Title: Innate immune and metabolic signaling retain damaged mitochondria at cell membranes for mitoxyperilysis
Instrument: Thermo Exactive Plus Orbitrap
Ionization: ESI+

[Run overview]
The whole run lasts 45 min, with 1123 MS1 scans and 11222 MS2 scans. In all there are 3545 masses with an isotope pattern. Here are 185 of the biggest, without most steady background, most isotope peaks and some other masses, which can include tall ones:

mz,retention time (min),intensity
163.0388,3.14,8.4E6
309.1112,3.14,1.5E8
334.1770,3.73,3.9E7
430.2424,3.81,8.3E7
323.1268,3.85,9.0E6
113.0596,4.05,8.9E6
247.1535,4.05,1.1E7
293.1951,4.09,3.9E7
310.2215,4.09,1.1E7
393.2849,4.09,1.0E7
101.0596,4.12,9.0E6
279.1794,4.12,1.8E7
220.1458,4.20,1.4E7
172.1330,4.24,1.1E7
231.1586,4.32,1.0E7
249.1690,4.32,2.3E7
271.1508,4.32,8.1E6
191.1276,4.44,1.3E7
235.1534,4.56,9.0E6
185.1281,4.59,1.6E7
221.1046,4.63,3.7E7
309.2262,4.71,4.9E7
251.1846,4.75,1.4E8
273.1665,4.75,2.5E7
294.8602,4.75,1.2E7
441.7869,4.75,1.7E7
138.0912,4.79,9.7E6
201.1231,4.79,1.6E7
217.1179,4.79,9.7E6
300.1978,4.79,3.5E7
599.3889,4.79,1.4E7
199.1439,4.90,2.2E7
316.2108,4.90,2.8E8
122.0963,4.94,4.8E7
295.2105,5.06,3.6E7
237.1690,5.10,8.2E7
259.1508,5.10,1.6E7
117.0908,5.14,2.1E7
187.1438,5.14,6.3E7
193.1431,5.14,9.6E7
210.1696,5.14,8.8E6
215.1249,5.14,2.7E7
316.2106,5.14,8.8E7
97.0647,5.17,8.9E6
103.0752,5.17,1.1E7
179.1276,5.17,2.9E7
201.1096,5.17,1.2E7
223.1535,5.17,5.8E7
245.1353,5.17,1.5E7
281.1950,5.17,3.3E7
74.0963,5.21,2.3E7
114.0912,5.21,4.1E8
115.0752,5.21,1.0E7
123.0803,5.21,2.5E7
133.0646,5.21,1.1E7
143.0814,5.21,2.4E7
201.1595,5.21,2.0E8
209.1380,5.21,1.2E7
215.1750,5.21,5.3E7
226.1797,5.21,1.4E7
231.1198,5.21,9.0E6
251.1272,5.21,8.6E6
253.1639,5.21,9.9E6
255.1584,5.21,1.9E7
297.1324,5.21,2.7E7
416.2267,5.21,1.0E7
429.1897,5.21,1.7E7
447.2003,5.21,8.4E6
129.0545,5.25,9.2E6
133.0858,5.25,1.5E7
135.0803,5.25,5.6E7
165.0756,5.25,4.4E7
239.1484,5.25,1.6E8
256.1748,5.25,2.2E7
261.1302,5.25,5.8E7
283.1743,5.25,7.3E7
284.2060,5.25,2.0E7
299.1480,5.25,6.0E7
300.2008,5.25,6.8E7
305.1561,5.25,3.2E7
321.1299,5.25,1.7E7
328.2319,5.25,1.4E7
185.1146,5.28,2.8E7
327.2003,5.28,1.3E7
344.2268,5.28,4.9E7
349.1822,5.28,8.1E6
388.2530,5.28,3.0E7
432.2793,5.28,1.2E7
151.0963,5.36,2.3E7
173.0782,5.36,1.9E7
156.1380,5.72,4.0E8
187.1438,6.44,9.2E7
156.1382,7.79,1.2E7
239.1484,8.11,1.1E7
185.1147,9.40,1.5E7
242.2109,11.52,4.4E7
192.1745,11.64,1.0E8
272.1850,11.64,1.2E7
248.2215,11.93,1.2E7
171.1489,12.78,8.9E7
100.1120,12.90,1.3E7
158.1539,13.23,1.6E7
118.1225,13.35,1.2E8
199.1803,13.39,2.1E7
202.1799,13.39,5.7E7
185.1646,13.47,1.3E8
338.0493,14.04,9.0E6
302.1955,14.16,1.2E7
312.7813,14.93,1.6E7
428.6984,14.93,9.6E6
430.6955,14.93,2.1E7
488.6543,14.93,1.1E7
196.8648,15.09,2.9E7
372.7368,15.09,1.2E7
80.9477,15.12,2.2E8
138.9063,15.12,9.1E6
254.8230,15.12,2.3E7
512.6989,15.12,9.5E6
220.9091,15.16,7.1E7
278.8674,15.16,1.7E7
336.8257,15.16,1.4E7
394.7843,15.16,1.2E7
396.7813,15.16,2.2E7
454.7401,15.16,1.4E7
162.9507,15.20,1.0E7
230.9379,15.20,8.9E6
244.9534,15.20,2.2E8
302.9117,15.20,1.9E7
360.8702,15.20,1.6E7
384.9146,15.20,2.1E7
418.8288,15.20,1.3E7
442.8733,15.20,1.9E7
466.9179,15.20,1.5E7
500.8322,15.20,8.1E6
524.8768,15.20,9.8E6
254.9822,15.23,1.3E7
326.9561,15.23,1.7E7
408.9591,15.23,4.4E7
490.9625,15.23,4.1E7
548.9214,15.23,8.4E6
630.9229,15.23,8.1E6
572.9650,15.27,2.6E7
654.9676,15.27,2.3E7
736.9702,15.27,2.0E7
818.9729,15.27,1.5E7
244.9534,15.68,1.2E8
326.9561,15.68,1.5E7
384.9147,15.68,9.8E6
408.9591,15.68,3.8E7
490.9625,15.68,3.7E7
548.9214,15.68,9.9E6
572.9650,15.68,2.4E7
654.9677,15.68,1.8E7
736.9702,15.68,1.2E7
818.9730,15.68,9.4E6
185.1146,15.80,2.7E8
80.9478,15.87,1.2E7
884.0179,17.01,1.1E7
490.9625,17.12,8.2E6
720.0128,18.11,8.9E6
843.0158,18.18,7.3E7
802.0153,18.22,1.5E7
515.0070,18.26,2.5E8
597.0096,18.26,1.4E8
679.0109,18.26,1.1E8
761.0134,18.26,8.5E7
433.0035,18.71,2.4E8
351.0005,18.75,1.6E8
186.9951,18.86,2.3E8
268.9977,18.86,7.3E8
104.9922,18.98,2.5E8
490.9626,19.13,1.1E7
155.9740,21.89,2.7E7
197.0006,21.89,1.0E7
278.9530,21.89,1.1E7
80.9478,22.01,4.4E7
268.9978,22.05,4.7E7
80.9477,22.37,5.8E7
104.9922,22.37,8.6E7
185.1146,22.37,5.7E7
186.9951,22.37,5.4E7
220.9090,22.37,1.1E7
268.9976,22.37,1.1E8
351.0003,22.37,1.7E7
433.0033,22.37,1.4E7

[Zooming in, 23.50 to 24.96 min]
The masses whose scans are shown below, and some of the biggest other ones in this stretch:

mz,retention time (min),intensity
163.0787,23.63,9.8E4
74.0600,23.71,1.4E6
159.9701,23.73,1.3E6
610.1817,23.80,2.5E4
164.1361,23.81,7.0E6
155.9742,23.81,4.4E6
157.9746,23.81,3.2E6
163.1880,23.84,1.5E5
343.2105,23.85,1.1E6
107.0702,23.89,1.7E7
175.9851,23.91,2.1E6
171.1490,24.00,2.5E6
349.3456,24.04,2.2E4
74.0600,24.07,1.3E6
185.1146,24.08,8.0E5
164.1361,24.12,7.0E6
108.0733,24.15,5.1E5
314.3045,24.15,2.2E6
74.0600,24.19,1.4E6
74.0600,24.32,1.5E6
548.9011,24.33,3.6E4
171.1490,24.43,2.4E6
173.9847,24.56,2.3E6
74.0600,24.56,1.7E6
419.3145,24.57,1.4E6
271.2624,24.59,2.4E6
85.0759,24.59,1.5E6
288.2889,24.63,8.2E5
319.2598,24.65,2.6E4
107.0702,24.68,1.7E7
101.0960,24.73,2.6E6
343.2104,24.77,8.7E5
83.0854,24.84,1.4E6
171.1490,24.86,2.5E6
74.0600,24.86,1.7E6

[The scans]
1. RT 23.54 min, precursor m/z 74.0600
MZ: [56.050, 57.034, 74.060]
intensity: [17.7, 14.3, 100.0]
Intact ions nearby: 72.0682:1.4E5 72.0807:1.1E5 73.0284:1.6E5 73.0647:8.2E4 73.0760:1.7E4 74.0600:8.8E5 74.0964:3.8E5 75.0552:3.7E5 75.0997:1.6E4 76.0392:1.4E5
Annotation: C3H8NO+; most likely C3H7NO as [M+H]+. No structure assigned. Estimated probability 0.89.
Peak formulas, by exact mass: m/z 56.050 C3H6N+; m/z 57.034 C3H5O+; m/z 74.060 C3H8NO+ (precursor)
Candidates for C3H7NO [M+H]+, with the chance of each: Aminoacetone, CC(=O)CN 0.39; Propanamide, CCC(N)=O 0.09; 2-aminoprop-2-en-1-ol, C=C(N)CO 0.03; other 0.49

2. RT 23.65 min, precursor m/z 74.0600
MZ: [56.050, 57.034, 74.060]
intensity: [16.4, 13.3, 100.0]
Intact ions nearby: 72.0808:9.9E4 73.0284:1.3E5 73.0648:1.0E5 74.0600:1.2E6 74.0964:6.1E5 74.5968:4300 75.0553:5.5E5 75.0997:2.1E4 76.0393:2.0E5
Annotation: C3H8NO+; most likely C3H7NO as [M+H]+. No structure assigned. Estimated probability 0.89.
Peak formulas, by exact mass: m/z 56.050 C3H6N+; m/z 57.034 C3H5O+; m/z 74.060 C3H8NO+ (precursor)
Candidates for C3H7NO [M+H]+, with the chance of each: Aminoacetone, CC(=O)CN 0.39; Propanamide, CCC(N)=O 0.09; 2-aminoprop-2-en-1-ol, C=C(N)CO 0.03; other 0.49

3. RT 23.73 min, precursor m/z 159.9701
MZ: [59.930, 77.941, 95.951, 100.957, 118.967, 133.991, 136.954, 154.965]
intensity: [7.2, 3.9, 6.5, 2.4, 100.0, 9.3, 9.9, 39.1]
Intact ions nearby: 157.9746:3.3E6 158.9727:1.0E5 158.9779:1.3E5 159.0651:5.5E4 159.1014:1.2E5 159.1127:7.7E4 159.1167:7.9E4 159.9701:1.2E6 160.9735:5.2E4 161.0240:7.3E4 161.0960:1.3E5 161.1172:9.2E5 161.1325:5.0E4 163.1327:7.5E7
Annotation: Likely inorganic or metal-containing ion. Estimated probability 0.80.

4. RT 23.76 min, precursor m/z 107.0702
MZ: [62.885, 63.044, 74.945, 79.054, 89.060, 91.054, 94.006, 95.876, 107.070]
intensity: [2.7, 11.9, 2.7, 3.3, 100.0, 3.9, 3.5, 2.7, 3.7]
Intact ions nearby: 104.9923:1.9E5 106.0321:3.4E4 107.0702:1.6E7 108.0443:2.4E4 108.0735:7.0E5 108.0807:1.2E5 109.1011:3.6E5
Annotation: Likely Diethylene glycol, OCCOCCO (C4H10O3, [M+H]+). Estimated probability 0.71. Class: Organooxygen compounds.
Peak formulas, by exact mass: m/z 63.044 C2H7O2+; m/z 89.060 C4H9O2+; m/z 107.070 C4H11O3+ (precursor)
Candidates for C4H10O3 [M+H]+, with the chance of each: Diethylene glycol, OCCOCCO 0.71; other 0.29

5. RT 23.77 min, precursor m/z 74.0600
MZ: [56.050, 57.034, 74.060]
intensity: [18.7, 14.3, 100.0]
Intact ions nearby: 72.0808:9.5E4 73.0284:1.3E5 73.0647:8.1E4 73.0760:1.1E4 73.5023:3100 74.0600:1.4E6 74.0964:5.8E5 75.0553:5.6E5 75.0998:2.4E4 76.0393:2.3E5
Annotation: C3H8NO+; most likely C3H7NO as [M+H]+. No structure assigned. Estimated probability 0.89.
Peak formulas, by exact mass: m/z 56.050 C3H6N+; m/z 57.034 C3H5O+; m/z 74.060 C3H8NO+ (precursor)
Candidates for C3H7NO [M+H]+, with the chance of each: Aminoacetone, CC(=O)CN 0.39; Propanamide, CCC(N)=O 0.09; 2-aminoprop-2-en-1-ol, C=C(N)CO 0.03; other 0.49

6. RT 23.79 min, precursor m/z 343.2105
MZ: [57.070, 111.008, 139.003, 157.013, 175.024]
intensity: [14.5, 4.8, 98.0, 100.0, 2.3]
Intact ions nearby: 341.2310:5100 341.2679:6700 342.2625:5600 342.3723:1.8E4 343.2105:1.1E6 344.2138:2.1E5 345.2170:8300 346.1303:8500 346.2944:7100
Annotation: [M+H]+ of C18H30O6; a weak lead is tributyl (Z)-prop-1-ene-1,2,3-tricarboxylate, CCCCOC(=O)C=C(CC(=O)OCCCC)C(=O)OCCCC or something close to it. Estimated probability 0.53. Class: Carboxylic acids and derivatives.
Peak formulas, by exact mass: m/z 57.070 C4H9+; m/z 111.008 C5H3O3+; m/z 157.013 C6H5O5+

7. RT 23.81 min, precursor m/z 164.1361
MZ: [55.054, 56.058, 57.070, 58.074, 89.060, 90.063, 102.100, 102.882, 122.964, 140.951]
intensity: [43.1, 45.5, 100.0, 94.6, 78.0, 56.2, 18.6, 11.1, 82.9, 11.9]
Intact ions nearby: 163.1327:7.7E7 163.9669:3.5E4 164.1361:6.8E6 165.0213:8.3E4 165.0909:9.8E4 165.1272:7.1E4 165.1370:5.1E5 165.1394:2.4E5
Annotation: No confident match or formula.

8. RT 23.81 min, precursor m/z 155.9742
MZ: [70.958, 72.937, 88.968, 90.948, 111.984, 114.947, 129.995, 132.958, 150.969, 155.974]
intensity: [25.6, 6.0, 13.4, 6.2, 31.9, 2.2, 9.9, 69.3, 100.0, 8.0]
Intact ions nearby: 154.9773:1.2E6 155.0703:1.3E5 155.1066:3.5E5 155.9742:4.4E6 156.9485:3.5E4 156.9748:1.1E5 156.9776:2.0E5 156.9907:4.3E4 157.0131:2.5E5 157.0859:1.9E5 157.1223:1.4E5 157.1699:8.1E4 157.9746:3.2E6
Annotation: Likely inorganic or metal-containing ion. Estimated probability 0.80.

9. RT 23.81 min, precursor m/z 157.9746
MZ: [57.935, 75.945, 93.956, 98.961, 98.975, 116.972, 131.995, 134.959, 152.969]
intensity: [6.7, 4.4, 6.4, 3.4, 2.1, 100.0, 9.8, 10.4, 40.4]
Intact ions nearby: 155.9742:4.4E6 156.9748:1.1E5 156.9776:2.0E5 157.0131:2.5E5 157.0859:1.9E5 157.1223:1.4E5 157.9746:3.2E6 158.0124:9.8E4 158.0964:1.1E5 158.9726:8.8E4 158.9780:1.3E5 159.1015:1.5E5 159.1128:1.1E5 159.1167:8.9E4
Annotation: Likely inorganic or metal-containing ion. Estimated probability 0.80.

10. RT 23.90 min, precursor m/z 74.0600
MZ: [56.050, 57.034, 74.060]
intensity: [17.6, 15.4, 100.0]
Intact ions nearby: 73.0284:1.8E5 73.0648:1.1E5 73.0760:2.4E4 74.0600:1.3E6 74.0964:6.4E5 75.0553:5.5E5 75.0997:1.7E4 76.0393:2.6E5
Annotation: C3H8NO+; most likely C3H7NO as [M+H]+. No structure assigned. Estimated probability 0.89.
Peak formulas, by exact mass: m/z 56.050 C3H6N+; m/z 57.034 C3H5O+; m/z 74.060 C3H8NO+ (precursor)
Candidates for C3H7NO [M+H]+, with the chance of each: Aminoacetone, CC(=O)CN 0.39; Propanamide, CCC(N)=O 0.09; 2-aminoprop-2-en-1-ol, C=C(N)CO 0.03; other 0.49

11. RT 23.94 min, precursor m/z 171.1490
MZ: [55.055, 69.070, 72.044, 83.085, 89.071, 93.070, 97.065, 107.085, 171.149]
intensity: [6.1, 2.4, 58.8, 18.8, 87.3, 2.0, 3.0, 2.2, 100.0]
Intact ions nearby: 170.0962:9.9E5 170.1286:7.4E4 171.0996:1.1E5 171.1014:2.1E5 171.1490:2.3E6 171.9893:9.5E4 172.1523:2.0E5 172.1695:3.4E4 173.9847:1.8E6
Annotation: C9H19N2O+; most likely C9H18N2O as [M+H]+. No structure assigned. Estimated probability 0.90.
Peak formulas, by exact mass: m/z 55.055 C4H7+; m/z 72.044 C3H6NO+; m/z 83.085 C6H11+; m/z 89.071 C3H9N2O+; m/z 171.149 C9H19N2O+ (precursor)
Candidates for C9H18N2O [M+H]+, with the chance of each: 3-Cyclohexyl-1,1-dimethylurea, CN(C)C(=O)NC1CCCCC1 0.28; other 0.72

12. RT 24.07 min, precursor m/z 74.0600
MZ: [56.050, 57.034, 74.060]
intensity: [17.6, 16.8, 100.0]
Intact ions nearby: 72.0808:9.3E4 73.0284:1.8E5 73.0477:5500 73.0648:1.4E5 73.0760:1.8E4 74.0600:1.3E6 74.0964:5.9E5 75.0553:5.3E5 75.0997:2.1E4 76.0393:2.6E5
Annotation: C3H8NO+; most likely C3H7NO as [M+H]+. No structure assigned. Estimated probability 0.98.
Peak formulas, by exact mass: m/z 56.050 C3H6N+; m/z 57.034 C3H5O+; m/z 74.060 C3H8NO+ (precursor)
Candidates for C3H7NO [M+H]+, with the chance of each: Propanamide, CCC(N)=O 0.37; Aminoacetone, CC(=O)CN 0.20; other 0.43

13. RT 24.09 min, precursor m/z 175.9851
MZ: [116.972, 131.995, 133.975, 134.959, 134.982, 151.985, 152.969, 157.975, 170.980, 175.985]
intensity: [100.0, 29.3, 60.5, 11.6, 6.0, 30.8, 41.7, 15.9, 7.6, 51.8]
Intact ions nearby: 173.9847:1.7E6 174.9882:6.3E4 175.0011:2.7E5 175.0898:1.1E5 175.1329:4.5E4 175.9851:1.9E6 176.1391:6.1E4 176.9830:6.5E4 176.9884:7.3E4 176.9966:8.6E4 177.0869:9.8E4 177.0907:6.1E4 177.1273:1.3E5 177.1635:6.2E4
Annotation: Likely inorganic or metal-containing ion. Estimated probability 0.80.

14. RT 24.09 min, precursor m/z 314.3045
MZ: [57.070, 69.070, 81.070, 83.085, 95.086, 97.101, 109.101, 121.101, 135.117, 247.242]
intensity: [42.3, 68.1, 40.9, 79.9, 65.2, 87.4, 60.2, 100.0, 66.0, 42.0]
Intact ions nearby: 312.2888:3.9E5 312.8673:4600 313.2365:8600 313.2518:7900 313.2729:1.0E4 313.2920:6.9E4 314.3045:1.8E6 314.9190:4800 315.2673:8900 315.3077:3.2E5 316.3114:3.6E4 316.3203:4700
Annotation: Composition C19H40NO2+; not identified further. Estimated probability 1.00. Class: Fatty Acyls.
Peak formulas, by exact mass: m/z 57.070 C4H9+; m/z 69.070 C5H9+; m/z 81.070 C6H9+; m/z 83.085 C6H11+; m/z 95.086 C7H11+; m/z 97.101 C7H13+; m/z 109.101 C8H13+; m/z 121.101 C9H13+; m/z 135.117 C10H15+; m/z 247.242 C18H31+

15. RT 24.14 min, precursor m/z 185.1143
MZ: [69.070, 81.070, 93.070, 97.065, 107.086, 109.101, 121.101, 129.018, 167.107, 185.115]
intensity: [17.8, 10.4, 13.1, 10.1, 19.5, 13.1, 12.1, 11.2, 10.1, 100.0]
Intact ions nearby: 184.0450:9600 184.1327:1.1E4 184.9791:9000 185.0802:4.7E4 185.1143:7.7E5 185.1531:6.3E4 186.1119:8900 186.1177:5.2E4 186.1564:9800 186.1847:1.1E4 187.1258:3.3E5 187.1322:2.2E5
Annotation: Formula candidates: C8H18NaO3+ 0.47.

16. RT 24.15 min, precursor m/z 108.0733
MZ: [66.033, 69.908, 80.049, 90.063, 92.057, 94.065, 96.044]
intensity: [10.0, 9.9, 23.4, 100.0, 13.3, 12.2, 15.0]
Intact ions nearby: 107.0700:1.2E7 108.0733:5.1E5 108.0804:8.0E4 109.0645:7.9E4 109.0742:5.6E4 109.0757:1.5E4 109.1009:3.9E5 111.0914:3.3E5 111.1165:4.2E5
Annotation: Composition C4H11O3+; not identified further. The selected precursor is its M+1 isotope peak.

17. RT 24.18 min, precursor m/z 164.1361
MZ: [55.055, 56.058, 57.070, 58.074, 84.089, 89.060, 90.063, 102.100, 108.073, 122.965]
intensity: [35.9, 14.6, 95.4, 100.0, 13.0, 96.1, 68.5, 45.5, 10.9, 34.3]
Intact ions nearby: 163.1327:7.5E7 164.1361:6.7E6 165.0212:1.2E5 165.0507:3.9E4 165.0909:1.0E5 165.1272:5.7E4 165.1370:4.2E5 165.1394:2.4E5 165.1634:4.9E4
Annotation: Neutral losses: C4H8 to 108.073.

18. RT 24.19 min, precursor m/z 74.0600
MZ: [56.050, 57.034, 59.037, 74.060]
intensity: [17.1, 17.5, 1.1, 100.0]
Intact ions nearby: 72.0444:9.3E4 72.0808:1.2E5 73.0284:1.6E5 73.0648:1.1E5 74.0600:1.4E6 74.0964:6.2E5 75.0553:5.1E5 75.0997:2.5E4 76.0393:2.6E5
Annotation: C3H8NO+; most likely C3H7NO as [M+H]+. No structure assigned. Estimated probability 0.98.
Peak formulas, by exact mass: m/z 56.050 C3H6N+; m/z 57.034 C3H5O+; m/z 74.060 C3H8NO+ (precursor)
Candidates for C3H7NO [M+H]+, with the chance of each: Propanamide, CCC(N)=O 0.37; Aminoacetone, CC(=O)CN 0.20; other 0.43

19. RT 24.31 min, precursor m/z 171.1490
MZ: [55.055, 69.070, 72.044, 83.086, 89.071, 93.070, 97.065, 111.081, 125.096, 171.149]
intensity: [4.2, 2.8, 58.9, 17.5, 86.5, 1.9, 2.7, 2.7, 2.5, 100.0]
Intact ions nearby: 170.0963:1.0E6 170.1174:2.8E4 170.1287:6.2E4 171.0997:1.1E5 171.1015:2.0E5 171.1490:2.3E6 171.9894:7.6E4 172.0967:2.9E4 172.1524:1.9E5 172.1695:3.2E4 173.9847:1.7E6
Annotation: C9H19N2O+; most likely C9H18N2O as [M+H]+. No structure assigned. Estimated probability 0.90.
Peak formulas, by exact mass: m/z 55.055 C4H7+; m/z 72.044 C3H6NO+; m/z 83.086 C6H11+; m/z 89.071 C3H9N2O+; m/z 171.149 C9H19N2O+ (precursor)
Candidates for C9H18N2O [M+H]+, with the chance of each: 3-Cyclohexyl-1,1-dimethylurea, CN(C)C(=O)NC1CCCCC1 0.28; other 0.72

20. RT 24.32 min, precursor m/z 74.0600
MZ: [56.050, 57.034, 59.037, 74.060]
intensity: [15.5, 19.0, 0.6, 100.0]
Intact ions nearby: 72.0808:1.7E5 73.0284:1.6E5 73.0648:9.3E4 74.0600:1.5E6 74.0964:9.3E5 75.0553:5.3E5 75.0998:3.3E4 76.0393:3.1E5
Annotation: C3H8NO+; most likely C3H7NO as [M+H]+. No structure assigned. Estimated probability 0.98.
Peak formulas, by exact mass: m/z 56.050 C3H6N+; m/z 57.034 C3H5O+; m/z 74.060 C3H8NO+ (precursor)
Candidates for C3H7NO [M+H]+, with the chance of each: Propanamide, CCC(N)=O 0.37; Aminoacetone, CC(=O)CN 0.20; other 0.43

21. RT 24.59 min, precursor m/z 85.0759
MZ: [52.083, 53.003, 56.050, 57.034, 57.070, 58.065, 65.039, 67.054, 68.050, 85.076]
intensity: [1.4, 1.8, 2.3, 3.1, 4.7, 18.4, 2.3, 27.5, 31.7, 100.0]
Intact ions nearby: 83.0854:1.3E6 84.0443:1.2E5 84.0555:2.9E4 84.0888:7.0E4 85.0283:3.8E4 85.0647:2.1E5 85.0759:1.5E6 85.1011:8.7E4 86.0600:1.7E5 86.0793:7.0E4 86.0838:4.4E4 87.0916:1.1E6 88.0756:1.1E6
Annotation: C4H9N2+; most likely C4H8N2 as [M+H]+. No structure assigned. Estimated probability 0.95.
Peak formulas, by exact mass: m/z 56.050 C3H6N+; m/z 58.065 C3H8N+; m/z 68.050 C4H6N+; m/z 85.076 C4H9N2+ (precursor)
Candidates for C4H8N2 [M+H]+, with the chance of each: 4-aminobutanenitrile, N#CCCCN 0.11; other 0.89

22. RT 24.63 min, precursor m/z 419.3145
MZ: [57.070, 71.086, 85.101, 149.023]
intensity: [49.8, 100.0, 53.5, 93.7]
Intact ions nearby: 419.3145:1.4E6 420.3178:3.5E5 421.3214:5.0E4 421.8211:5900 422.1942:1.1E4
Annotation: The ion is best explained as C26H43O4+.
Peak formulas, by exact mass: m/z 57.070 C4H9+; m/z 71.086 C5H11+; m/z 85.101 C6H13+; m/z 149.023 C8H5O3+

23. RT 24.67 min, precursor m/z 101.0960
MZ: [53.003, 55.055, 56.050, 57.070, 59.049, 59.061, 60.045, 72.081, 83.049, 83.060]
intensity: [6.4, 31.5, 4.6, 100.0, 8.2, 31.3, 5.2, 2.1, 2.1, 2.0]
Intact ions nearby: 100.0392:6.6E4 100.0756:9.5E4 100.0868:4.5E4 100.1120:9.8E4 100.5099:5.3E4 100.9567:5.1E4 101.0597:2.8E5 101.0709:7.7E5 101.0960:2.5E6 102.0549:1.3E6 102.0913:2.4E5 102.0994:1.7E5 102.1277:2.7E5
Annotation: C6H13O+; most likely C6H12O as [M+H]+. No structure assigned. Estimated probability 0.91. Class: Organooxygen compounds.
Peak formulas, by exact mass: m/z 55.055 C4H7+; m/z 57.070 C4H9+; m/z 59.049 C3H7O+
Candidates, with the chance of each: n-Butyl vinyl ether, C=COCCCC as [M+H]+ 0.16; 2-Butoxyethanol, CCCCOCCO as [M+H-H2O]+ 0.04; 1-ethenoxy-2-methylpropane, C=COCC(C)C as [M+H]+ 0.04; 3-methylpentanal, CCC(C)CC=O as [M+H]+ 0.03; 3,3-Dimethylbutyraldehyde, CC(C)(C)CC=O as [M+H]+ 0.03; other 0.70

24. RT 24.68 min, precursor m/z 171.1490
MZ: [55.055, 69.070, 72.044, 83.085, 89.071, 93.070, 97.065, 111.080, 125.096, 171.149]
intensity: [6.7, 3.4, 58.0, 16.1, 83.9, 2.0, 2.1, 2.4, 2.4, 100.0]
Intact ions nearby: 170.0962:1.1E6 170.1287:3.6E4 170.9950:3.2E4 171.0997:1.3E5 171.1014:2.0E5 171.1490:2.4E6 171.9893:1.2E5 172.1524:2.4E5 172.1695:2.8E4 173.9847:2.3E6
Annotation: C9H19N2O+; most likely C9H18N2O as [M+H]+. No structure assigned. Estimated probability 0.90.
Peak formulas, by exact mass: m/z 55.055 C4H7+; m/z 69.070 C5H9+; m/z 72.044 C3H6NO+; m/z 83.085 C6H11+; m/z 89.071 C3H9N2O+; m/z 171.149 C9H19N2O+ (precursor)
Candidates for C9H18N2O [M+H]+, with the chance of each: 3-Cyclohexyl-1,1-dimethylurea, CN(C)C(=O)NC1CCCCC1 0.28; other 0.72

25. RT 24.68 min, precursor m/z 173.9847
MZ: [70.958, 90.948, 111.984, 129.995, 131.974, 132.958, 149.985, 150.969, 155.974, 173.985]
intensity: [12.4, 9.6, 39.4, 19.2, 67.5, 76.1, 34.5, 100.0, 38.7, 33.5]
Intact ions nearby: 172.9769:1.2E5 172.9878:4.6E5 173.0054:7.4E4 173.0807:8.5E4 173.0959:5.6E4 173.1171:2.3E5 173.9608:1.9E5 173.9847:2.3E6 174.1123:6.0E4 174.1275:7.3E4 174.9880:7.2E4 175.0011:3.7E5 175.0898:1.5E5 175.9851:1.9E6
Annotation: Likely inorganic or metal-containing ion. Estimated probability 0.80.

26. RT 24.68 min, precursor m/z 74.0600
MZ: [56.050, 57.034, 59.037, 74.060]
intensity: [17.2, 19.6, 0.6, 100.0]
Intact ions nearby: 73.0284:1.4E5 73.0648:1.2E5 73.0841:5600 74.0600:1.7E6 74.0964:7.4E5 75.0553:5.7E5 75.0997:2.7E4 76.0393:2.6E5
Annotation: C3H8NO+; most likely C3H7NO as [M+H]+. No structure assigned. Estimated probability 0.98.
Peak formulas, by exact mass: m/z 56.050 C3H6N+; m/z 57.034 C3H5O+; m/z 74.060 C3H8NO+ (precursor)
Candidates for C3H7NO [M+H]+, with the chance of each: Propanamide, CCC(N)=O 0.37; Aminoacetone, CC(=O)CN 0.20; other 0.43

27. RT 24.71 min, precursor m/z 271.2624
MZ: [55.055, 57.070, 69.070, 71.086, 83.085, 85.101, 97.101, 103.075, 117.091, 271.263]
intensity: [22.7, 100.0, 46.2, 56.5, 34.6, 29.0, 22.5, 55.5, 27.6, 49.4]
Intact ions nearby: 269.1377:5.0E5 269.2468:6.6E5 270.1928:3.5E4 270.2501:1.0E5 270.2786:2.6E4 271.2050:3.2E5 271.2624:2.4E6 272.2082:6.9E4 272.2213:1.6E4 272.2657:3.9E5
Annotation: Composition C17H35O2+; not identified further. Estimated probability 1.00. Class: Fatty Acyls.
Peak formulas, by exact mass: m/z 55.055 C4H7+; m/z 57.070 C4H9+; m/z 69.070 C5H9+; m/z 71.086 C5H11+; m/z 83.085 C6H11+; m/z 85.101 C6H13+; m/z 97.101 C7H13+; m/z 103.075 C5H11O2+; m/z 117.091 C6H13O2+; m/z 271.263 C17H35O2+ (precursor)

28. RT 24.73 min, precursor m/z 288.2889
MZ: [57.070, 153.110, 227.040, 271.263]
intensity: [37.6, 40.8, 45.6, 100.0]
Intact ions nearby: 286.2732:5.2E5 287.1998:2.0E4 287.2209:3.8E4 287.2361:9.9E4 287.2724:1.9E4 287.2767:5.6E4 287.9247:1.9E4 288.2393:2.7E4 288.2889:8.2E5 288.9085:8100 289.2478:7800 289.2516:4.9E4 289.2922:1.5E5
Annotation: Composition C17H38NO2+; not identified further. Estimated probability 1.00.
Peak formulas, by exact mass: m/z 57.070 C4H9+; m/z 271.263 C17H35O2+
Candidates for C17H34O2 [M+NH4]+, with the chance of each: FA 17:0, CCCCCCCCCCCCCCCCC(=O)O 0.32; other 0.68

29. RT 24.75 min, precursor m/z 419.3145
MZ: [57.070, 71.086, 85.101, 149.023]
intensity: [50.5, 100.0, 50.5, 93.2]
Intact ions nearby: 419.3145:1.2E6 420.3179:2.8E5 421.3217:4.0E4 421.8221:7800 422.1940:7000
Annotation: The ion is best explained as C26H43O4+.
Peak formulas, by exact mass: m/z 57.070 C4H9+; m/z 71.086 C5H11+; m/z 85.101 C6H13+; m/z 149.023 C8H5O3+

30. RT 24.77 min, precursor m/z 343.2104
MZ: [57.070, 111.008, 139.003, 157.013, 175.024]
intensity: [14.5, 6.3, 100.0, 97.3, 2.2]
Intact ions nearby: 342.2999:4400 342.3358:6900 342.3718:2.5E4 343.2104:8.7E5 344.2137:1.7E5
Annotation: [M+H]+ of C18H30O6; a weak lead is tributyl (Z)-prop-1-ene-1,2,3-tricarboxylate, CCCCOC(=O)C=C(CC(=O)OCCCC)C(=O)OCCCC or something close to it. Estimated probability 0.53. Class: Carboxylic acids and derivatives.
Peak formulas, by exact mass: m/z 57.070 C4H9+; m/z 111.008 C5H3O3+; m/z 157.013 C6H5O5+

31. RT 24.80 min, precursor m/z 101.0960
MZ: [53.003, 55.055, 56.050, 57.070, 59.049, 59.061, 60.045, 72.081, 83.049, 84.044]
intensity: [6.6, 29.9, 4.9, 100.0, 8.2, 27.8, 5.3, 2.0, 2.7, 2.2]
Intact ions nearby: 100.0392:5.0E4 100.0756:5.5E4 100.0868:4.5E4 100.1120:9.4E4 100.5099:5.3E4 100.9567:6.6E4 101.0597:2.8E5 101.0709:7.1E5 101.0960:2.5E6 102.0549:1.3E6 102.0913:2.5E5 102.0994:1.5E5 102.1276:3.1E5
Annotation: C6H13O+; most likely C6H12O as [M+H]+. No structure assigned. Estimated probability 0.91. Class: Organooxygen compounds.
Peak formulas, by exact mass: m/z 55.055 C4H7+; m/z 57.070 C4H9+; m/z 59.049 C3H7O+
Candidates, with the chance of each: n-Butyl vinyl ether, C=COCCCC as [M+H]+ 0.16; 2-Butoxyethanol, CCCCOCCO as [M+H-H2O]+ 0.04; 1-ethenoxy-2-methylpropane, C=COCC(C)C as [M+H]+ 0.04; 3-methylpentanal, CCC(C)CC=O as [M+H]+ 0.03; 3,3-Dimethylbutyraldehyde, CC(C)(C)CC=O as [M+H]+ 0.03; other 0.70

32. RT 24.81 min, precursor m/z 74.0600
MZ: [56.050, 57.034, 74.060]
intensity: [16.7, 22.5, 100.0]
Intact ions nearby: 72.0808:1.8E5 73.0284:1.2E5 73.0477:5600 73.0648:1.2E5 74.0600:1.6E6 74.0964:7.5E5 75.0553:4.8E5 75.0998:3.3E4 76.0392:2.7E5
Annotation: C3H8NO+; most likely C3H7NO as [M+H]+. No structure assigned. Estimated probability 0.98.
Peak formulas, by exact mass: m/z 56.050 C3H6N+; m/z 57.034 C3H5O+; m/z 74.060 C3H8NO+ (precursor)
Candidates for C3H7NO [M+H]+, with the chance of each: Propanamide, CCC(N)=O 0.37; Aminoacetone, CC(=O)CN 0.20; other 0.43

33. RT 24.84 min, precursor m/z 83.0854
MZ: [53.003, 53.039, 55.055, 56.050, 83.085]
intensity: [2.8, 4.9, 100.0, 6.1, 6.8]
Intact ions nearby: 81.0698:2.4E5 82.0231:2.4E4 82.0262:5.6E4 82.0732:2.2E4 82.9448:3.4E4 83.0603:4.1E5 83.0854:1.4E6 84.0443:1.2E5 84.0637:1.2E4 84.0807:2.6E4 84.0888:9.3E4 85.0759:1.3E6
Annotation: Composition C6H11+; not identified further. May be an in-source fragment. Estimated probability 0.99.
Peak formulas, by exact mass: m/z 53.039 C4H5+; m/z 55.055 C4H7+; m/z 83.085 C6H11+ (precursor)

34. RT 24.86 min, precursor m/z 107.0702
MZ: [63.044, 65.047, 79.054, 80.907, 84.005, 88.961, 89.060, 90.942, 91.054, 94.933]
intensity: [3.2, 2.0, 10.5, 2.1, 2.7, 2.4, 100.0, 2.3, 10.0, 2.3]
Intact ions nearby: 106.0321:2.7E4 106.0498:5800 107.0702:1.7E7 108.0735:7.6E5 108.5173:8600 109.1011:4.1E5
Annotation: Likely Diethylene glycol, OCCOCCO (C4H10O3, [M+H]+). Estimated probability 0.76. Class: Organooxygen compounds. A better scan would help confirm this.
Peak formulas, by exact mass: m/z 89.060 C4H9O2+
Candidates for C4H10O3 [M+H]+, with the chance of each: Diethylene glycol, OCCOCCO 0.76; other 0.24

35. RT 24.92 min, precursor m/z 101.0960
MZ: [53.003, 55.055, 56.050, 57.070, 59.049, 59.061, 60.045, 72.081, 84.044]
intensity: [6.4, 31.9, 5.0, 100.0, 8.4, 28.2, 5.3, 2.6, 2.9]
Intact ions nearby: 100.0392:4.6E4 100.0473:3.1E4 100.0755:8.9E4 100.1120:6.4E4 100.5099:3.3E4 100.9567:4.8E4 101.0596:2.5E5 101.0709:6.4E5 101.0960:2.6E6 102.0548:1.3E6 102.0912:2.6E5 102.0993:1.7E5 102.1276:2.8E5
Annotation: C6H13O+; most likely C6H12O as [M+H]+. No structure assigned. Estimated probability 0.91. Class: Organooxygen compounds.
Peak formulas, by exact mass: m/z 55.055 C4H7+; m/z 57.070 C4H9+; m/z 59.049 C3H7O+
Candidates, with the chance of each: n-Butyl vinyl ether, C=COCCCC as [M+H]+ 0.16; 2-Butoxyethanol, CCCCOCCO as [M+H-H2O]+ 0.04; 1-ethenoxy-2-methylpropane, C=COCC(C)C as [M+H]+ 0.04; 3-methylpentanal, CCC(C)CC=O as [M+H]+ 0.03; 3,3-Dimethylbutyraldehyde, CC(C)(C)CC=O as [M+H]+ 0.03; other 0.70

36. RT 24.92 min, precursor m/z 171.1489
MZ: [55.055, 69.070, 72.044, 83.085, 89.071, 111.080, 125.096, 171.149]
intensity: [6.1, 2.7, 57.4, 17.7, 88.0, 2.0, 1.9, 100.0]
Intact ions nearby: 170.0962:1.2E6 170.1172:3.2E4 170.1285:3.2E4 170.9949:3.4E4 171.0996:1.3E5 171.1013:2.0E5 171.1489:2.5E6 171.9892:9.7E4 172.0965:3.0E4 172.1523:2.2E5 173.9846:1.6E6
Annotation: C9H19N2O+; most likely C9H18N2O as [M+H]+. No structure assigned. Estimated probability 0.90.
Peak formulas, by exact mass: m/z 55.055 C4H7+; m/z 72.044 C3H6NO+; m/z 83.085 C6H11+; m/z 89.071 C3H9N2O+; m/z 171.149 C9H19N2O+ (precursor)
Candidates for C9H18N2O [M+H]+, with the chance of each: 3-Cyclohexyl-1,1-dimethylurea, CN(C)C(=O)NC1CCCCC1 0.28; other 0.72

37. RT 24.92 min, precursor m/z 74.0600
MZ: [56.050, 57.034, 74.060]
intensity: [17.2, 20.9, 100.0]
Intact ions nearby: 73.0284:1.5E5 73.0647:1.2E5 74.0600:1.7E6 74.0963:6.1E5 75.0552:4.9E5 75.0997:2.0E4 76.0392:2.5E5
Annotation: C3H8NO+; most likely C3H7NO as [M+H]+. No structure assigned. Estimated probability 0.98.
Peak formulas, by exact mass: m/z 56.050 C3H6N+; m/z 57.034 C3H5O+; m/z 74.060 C3H8NO+ (precursor)
Candidates for C3H7NO [M+H]+, with the chance of each: Propanamide, CCC(N)=O 0.37; Aminoacetone, CC(=O)CN 0.20; other 0.43

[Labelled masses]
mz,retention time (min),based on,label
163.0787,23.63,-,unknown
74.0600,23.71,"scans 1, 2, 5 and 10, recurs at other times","probably C3H7NO [M+H]+ (perhaps background, or a peak's tail)"
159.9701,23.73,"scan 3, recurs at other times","probably an inorganic or metal-containing ion (perhaps background, or a peak's tail)"
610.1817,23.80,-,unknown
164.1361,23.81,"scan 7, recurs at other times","unknown (perhaps background, or a peak's tail)"
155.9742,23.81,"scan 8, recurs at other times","probably an inorganic or metal-containing ion (perhaps background, or a peak's tail)"
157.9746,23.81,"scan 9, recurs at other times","probably an inorganic or metal-containing ion (perhaps background, or a peak's tail)"
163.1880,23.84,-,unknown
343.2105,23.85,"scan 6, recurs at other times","tentatively tributyl (Z)-prop-1-ene-1,2,3-tricarboxylate or an isomer, C18H30O6 [M+H]+, usually a lab contaminant (perhaps background, or a peak's tail)"
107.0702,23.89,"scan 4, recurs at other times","likely Diethylene glycol, C4H10O3 [M+H]+, usually a lab contaminant (perhaps background, or a peak's tail)"
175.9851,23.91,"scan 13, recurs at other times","probably an inorganic or metal-containing ion (perhaps background, or a peak's tail)"
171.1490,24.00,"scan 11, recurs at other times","probably C9H18N2O [M+H]+ (perhaps background, or a peak's tail)"
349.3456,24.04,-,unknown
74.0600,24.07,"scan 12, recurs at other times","probably C3H7NO [M+H]+ (perhaps background, or a peak's tail)"
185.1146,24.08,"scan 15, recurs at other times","unknown (perhaps background, or a peak's tail)"
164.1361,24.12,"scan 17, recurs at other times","unknown (perhaps background, or a peak's tail)"
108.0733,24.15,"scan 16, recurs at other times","perhaps an isotope peak of C4H11O3+ (perhaps background, or a peak's tail)"
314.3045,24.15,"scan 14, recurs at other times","C19H40NO2+ (perhaps background, or a peak's tail)"
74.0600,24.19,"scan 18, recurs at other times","probably C3H7NO [M+H]+ (perhaps background, or a peak's tail)"
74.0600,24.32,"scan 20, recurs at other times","probably C3H7NO [M+H]+ (perhaps background, or a peak's tail)"
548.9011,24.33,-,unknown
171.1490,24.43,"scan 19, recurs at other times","probably C9H18N2O [M+H]+ (perhaps background, or a peak's tail)"
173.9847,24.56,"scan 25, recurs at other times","probably an inorganic or metal-containing ion (perhaps background, or a peak's tail)"
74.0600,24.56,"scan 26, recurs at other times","probably C3H7NO [M+H]+ (perhaps background, or a peak's tail)"
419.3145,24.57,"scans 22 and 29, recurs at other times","C26H43O4+ (perhaps background, or a peak's tail)"
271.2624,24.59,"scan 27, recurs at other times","C17H35O2+ (perhaps background, or a peak's tail)"
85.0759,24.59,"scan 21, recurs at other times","probably C4H8N2 [M+H]+ (perhaps background, or a peak's tail)"
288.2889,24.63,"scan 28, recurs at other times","C17H38NO2+ (perhaps background, or a peak's tail)"
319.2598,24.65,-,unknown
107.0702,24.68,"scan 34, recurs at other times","likely Diethylene glycol, C4H10O3 [M+H]+, usually a lab contaminant (perhaps background, or a peak's tail)"
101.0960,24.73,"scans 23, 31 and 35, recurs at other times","probably C6H12O [M+H]+ (perhaps background, or a peak's tail)"
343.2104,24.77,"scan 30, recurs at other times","tentatively tributyl (Z)-prop-1-ene-1,2,3-tricarboxylate or an isomer, C18H30O6 [M+H]+, usually a lab contaminant (perhaps background, or a peak's tail)"
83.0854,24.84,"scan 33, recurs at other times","C6H11+ (perhaps background, or a peak's tail)"
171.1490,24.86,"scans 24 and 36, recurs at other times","probably C9H18N2O [M+H]+ (perhaps background, or a peak's tail)"
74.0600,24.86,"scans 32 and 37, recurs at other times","probably C3H7NO [M+H]+ (perhaps background, or a peak's tail)"